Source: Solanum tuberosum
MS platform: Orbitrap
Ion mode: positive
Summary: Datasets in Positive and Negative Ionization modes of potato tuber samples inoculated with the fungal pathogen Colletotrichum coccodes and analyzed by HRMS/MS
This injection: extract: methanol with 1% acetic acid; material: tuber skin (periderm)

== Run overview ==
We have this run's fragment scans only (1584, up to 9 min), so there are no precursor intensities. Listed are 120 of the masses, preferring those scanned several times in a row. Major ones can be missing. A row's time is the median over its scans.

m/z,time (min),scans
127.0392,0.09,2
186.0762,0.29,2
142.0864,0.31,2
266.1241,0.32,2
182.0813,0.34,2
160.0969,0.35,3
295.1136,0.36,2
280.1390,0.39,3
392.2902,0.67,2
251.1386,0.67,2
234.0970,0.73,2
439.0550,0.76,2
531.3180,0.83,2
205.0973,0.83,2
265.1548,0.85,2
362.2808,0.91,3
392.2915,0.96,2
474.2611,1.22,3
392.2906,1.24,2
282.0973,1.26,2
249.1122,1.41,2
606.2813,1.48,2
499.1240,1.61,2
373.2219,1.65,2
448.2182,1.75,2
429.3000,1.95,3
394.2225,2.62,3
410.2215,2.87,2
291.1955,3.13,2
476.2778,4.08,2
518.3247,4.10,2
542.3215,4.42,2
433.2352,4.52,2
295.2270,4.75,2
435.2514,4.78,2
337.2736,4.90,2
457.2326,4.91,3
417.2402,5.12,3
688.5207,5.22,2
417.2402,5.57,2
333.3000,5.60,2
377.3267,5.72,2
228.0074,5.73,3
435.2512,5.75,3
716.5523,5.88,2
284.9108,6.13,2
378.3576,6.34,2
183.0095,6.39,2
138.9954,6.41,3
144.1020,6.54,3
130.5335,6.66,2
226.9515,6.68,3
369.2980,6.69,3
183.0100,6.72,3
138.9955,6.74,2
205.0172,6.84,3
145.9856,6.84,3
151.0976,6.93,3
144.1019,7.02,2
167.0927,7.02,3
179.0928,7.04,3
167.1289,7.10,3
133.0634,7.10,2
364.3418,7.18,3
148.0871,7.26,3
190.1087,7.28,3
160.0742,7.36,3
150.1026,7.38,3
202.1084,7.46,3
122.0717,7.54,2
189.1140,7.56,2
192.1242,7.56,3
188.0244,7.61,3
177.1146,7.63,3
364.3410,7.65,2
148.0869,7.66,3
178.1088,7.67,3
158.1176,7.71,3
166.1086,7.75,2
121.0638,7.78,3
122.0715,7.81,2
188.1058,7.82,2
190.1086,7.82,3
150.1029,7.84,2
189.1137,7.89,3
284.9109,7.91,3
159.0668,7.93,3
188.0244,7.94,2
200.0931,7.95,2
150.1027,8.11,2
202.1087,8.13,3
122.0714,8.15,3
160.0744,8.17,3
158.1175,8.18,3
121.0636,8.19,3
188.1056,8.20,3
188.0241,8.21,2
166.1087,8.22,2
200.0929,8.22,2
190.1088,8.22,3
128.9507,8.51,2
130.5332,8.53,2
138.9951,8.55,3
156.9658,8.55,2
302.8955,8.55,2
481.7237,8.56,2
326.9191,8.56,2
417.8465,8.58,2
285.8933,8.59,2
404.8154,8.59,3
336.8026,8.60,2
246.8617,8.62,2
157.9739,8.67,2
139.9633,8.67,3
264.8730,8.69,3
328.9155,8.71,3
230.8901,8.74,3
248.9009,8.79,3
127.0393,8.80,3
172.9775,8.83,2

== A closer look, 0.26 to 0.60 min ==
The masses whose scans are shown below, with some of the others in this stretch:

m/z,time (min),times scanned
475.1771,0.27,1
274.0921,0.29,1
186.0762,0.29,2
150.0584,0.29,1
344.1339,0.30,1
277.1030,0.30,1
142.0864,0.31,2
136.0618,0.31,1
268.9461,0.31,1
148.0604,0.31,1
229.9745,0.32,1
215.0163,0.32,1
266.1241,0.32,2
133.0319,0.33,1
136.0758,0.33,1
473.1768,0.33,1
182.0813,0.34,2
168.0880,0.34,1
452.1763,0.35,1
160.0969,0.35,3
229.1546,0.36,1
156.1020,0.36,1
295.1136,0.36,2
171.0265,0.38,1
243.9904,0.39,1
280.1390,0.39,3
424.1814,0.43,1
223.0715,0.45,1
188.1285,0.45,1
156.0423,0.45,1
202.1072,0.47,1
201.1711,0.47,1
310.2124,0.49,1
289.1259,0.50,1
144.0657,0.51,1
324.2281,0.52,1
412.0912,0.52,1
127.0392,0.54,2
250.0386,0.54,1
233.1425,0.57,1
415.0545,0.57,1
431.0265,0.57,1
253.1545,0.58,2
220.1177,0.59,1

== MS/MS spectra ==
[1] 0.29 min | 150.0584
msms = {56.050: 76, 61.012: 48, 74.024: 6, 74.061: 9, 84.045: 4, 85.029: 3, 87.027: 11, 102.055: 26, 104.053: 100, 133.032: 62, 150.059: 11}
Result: Methionine, C5H11NO2S, [M+H]+, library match (level 2). SMILES C(=O)(O)C(N)CCSC A positional isomer or stereoisomer could give the same spectrum. (Organic acids and derivatives / Carboxylic acids and derivatives).
Peak formulas, by exact mass:
56.050 C3H6N+
61.012 C2H5S+
74.024 C2H4NO2+
74.061 C3H8NO+
84.045 C4H6NO+
85.029 C4H5O2+
87.027 C4H7S+
102.055 C4H8NO2+
104.053 C4H10NS+
133.032 C5H9O2S+
150.059 C5H12NO2S+ (precursor)

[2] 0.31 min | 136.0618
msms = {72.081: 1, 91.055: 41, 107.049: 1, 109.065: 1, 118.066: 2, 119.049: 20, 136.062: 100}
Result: The ion is C5H6N5+.

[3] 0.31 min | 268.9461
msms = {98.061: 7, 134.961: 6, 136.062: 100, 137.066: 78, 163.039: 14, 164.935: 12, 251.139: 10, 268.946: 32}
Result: Reads as inorganic or metal-containing ion. This scan alone may not settle the call.

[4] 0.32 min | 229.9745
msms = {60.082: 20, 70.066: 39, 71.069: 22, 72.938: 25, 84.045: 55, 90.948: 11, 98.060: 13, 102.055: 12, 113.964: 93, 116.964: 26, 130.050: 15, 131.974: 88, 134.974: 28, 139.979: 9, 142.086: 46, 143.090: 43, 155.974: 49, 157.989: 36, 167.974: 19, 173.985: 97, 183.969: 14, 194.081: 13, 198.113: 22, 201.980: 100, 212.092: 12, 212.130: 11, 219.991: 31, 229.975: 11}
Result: Reads as inorganic or metal-containing ion. This scan alone may not settle the call.

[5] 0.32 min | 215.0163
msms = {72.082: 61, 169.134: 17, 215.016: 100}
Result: Reads as inorganic or metal-containing ion. This scan alone may not settle the call.

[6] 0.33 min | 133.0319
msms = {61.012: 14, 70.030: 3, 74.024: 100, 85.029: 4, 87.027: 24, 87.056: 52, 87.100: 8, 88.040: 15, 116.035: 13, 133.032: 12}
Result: Comes out with scan 1, and the two masses fit one molecule, C5H11NO2S, as [M+H]+ there and [M+H-NH3]+ here. So this ion is probably C5H9O2S+.

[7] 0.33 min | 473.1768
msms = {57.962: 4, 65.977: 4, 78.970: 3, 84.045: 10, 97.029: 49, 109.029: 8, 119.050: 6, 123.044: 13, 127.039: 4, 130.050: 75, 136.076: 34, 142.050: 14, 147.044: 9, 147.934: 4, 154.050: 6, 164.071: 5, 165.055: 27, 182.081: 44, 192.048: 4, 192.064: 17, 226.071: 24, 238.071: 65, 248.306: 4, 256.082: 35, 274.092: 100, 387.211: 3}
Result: Tentative composition C20H29N2O11+.
Peak formulas, by exact mass:
84.045 C4H6NO+
97.029 C5H5O2+
109.029 C6H5O2+
119.050 C8H7O+
123.044 C7H7O2+
130.050 C5H8NO3+
136.076 C8H10NO+
142.050 C6H8NO3+
147.044 C9H7O2+
154.050 C7H8NO3+
164.071 C9H10NO2+
165.055 C9H9O3+
182.081 C9H12NO3+
226.071 C10H12NO5+
238.071 C11H12NO5+
256.082 C11H14NO6+
274.092 C11H16NO7+

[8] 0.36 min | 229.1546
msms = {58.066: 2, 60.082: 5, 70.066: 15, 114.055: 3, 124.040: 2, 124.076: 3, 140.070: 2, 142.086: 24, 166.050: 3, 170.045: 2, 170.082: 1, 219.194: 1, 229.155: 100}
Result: Tentatively Tmap, CC(C(=O)N1CCCC1C(=O)[O-])[N+](C)(C)C (C11H21N2O3, [M]+). Likely class: Carboxylic acids and derivatives.
Ranked candidates for C11H20N2O3 [M]+:
70% Tmap, CC(C(=O)N1CCCC1C(=O)[O-])[N+](C)(C)C
30% other
Peak formulas, by exact mass:
58.066 C3H8N+
60.082 C3H10N+
70.066 C4H8N+
114.055 C5H8NO2+
124.040 C6H6NO2+
124.076 C7H10NO+
140.070 C7H10NO2+
142.086 C7H12NO2+
170.082 C8H12NO3+
229.155 C11H21N2O3+ (precursor)

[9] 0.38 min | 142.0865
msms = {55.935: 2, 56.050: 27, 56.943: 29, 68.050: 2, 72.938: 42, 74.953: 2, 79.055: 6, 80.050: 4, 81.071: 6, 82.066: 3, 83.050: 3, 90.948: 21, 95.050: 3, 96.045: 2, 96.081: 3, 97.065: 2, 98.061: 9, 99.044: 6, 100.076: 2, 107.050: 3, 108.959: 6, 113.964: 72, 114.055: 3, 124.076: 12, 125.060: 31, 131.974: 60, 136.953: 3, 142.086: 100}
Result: The ion is C7H12NO2+. Possibly formed in the source. Much of the strong signal is not assigned to this ion.

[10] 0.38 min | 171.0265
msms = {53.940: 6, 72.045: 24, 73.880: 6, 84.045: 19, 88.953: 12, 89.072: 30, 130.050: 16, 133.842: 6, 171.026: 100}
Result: Unknown.

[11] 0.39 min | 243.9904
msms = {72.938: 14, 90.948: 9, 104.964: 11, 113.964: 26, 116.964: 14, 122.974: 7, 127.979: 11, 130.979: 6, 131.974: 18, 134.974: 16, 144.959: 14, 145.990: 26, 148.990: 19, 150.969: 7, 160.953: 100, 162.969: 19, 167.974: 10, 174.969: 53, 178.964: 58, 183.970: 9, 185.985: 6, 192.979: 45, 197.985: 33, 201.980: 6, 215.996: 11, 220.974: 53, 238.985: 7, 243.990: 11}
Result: Reads as inorganic or metal-containing ion.

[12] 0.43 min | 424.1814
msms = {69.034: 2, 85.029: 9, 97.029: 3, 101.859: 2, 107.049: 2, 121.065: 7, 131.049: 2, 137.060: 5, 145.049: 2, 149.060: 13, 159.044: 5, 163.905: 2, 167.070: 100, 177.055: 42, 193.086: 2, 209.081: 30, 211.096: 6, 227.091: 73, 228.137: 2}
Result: C17H30NO11+; most likely C17H26O11 as [M+NH4]+. No structure assigned.
Ranked candidates for C17H26O11 [M+NH4]+:
15% COc1cc(C(O)C(O)CO)cc(OC)c1OC1OC(CO)C(O)C(O)C1O
13% COc1cc(C(O)C(CO)OC2OC(CO)C(O)C(O)C2O)cc(OC)c1O
12% COc1cc(C(OC2OC(CO)C(O)C(O)C2O)C(O)CO)cc(OC)c1O
3% COc1cc(C(O)C(O)COC2OC(CO)C(O)C(O)C2O)cc(OC)c1O
57% other
Peak formulas, by exact mass:
85.029 C4H5O2+
121.065 C8H9O+
137.060 C8H9O2+
149.060 C9H9O2+
159.044 C10H7O2+
167.070 C9H11O3+
177.055 C10H9O3+
209.081 C11H13O4+
211.096 C11H15O4+
227.091 C11H15O5+

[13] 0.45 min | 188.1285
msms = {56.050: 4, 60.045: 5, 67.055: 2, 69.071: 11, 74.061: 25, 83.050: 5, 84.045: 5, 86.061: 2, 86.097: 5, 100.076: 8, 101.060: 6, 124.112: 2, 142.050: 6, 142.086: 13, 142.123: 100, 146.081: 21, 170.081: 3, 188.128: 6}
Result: Tentatively CC(O)C(NC1CCCC1)C(=O)O (C9H17NO3, [M+H]+). Likely class: Carboxylic acids and derivatives.
Ranked candidates for C9H17NO3 [M+H]+:
64% CC(O)C(NC1CCCC1)C(=O)O
8% 3-methyl-2-(2-oxopropylamino)pentanoic acid, CCC(C)C(NCC(C)=O)C(=O)O
3% 4-methyl-2-(2-oxopropylamino)pentanoic acid, CC(=O)CNC(CC(C)C)C(=O)O
25% other
Peak formulas, by exact mass:
60.045 C2H6NO+
69.071 C5H9+
74.061 C3H8NO+
83.050 C5H7O+
84.045 C4H6NO+
86.097 C5H12N+
100.076 C5H10NO+
101.060 C5H9O2+
142.086 C7H12NO2+
142.123 C8H16NO+
146.081 C6H12NO3+
188.128 C9H18NO3+ (precursor)

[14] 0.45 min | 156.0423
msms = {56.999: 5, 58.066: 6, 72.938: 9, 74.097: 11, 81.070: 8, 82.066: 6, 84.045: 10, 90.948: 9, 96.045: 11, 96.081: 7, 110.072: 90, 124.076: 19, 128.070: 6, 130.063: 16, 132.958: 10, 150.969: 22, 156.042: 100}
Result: Tentative composition C3H11NO4P+. This spectrum alone may not be enough to confirm it.

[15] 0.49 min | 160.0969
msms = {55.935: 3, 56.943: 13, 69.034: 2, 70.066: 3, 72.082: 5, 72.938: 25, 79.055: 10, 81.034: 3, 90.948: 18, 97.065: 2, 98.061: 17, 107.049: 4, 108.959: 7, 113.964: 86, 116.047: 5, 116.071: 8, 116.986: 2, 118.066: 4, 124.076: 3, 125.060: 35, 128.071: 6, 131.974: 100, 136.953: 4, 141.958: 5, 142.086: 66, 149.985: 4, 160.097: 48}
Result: Tentative composition C7H14NO3+. Much of the strong signal is not assigned to this ion.

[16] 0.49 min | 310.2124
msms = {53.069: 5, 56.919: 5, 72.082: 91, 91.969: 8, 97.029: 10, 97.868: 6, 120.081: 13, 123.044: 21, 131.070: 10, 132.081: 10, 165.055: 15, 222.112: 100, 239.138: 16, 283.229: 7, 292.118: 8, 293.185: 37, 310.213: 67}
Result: Tentatively NCCCCNCCCNC(=O)CCc1ccc(O)c(O)c1 (C16H27N3O3, [M+H]+). Likely class: Phenols.
Ranked candidates for C16H27N3O3 [M+H]+:
53% NCCCCNCCCNC(=O)CCc1ccc(O)c(O)c1
27% NCCCNCCCCNC(=O)CCc1ccc(O)c(O)c1
20% other
Peak formulas, by exact mass:
72.082 C4H10N+
97.029 C5H5O2+
120.081 C8H10N+
123.044 C7H7O2+
131.070 C6H11O3+
132.081 C9H10N+
165.055 C9H9O3+
222.112 C12H16NO3+
310.213 C16H28N3O3+ (precursor)

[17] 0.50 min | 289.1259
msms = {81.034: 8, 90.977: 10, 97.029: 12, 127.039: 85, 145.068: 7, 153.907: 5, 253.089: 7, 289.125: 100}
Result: Fragments with one fitting formula: 97.029 C5H5O2+, 81.034 C5H5O+. Tentative formulas, best first: C11H22NaO7+ 0.15.

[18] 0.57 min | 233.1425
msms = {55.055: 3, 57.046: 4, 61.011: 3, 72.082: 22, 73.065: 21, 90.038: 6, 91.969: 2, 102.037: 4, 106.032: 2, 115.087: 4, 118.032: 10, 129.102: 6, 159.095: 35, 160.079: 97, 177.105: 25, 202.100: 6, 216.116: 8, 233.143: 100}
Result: Tentative composition C9H21N4OS+.
Ranked candidates for C9H20N4OS [M+H]+:
12% CN=C(N)NCCCCNC(=O)CSC (in silico)
88% other
Peak formulas, by exact mass:
72.082 C4H10N+
73.065 C4H9O+
90.038 C3H8NS+
102.037 C4H8NS+
118.032 C4H8NOS+
129.102 C6H13N2O+
159.095 C7H15N2S+
160.079 C7H14NOS+
177.105 C7H17N2OS+
202.100 C8H16N3OS+
216.116 C9H18N3OS+
233.143 C9H21N4OS+ (precursor)

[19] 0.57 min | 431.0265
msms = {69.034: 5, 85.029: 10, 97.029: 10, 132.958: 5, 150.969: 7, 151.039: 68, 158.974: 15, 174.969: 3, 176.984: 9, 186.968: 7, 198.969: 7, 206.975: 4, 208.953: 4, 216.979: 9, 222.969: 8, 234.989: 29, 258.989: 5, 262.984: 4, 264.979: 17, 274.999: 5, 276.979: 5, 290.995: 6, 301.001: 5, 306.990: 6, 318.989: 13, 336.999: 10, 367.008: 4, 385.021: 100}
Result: Precursor loses CH2O2 to 385.021. Fragments with one fitting formula: 97.029 C5H5O2+, 85.029 C4H5O2+. Tentative formulas, best first: C14H18NaO10P2+ 0.11.

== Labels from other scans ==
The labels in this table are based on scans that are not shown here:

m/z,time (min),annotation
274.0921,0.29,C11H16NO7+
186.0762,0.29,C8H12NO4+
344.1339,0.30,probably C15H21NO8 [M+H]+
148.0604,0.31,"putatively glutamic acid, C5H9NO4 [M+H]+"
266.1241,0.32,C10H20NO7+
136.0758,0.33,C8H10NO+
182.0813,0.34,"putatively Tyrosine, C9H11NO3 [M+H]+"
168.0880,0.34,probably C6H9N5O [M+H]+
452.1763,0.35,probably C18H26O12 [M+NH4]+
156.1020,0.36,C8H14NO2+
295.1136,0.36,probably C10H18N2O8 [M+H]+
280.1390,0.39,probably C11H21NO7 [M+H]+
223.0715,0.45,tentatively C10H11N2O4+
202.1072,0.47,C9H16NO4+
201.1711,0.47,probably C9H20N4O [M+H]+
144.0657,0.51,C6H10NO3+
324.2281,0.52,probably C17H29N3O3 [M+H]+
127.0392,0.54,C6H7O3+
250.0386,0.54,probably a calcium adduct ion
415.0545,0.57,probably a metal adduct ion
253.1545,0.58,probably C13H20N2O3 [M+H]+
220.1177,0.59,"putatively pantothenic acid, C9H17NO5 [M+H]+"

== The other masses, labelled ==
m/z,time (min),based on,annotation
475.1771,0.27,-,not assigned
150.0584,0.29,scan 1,"putatively Methionine, C5H11NO2S [M+H]+"
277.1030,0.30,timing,probably [M+H-H2O]+ of the molecule that gives 295.1136 (C10H18N2O8)
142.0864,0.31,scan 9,probably C7H12NO2+ (the spectrum may be mixed)
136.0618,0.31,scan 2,probably C5H6N5+
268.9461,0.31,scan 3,probably an inorganic or metal-containing ion
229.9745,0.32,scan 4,probably an inorganic or metal-containing ion
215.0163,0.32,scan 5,probably an inorganic or metal-containing ion
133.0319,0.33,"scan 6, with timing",probably [M+H-NH3]+ of the molecule that gives 150.0584 (putatively Methionine)
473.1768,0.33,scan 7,tentatively C20H29N2O11+
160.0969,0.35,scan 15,tentatively C7H14NO3+ (the spectrum may be mixed)
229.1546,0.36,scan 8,"tentatively Tmap, C11H21N2O3 [M]+"
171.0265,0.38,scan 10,not assigned
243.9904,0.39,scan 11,probably an inorganic or metal-containing ion
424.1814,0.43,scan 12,probably C17H26O11 [M+NH4]+
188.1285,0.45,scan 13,"tentatively CC(O)C(NC1CCCC1)C(=O)O, C9H17NO3 [M+H]+"
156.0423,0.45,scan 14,tentatively C3H11NO4P+
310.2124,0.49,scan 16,"tentatively NCCCCNCCCNC(=O)CCc1ccc(O)c(O)c1, C16H27N3O3 [M+H]+"
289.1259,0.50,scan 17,not assigned
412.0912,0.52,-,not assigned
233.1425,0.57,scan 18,tentatively C9H21N4OS+
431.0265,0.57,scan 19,not assigned

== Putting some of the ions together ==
- At 0.29 min, 2 masses probably come from one molecule, putatively Methionine (C5H11NO2S): 150.0584 [M+H]+ and 133.0319 [M+H-NH3]+.
- At 0.36 min, 2 masses probably come from one molecule, C10H18N2O8: 295.1136 [M+H]+ and 277.1030 [M+H-H2O]+.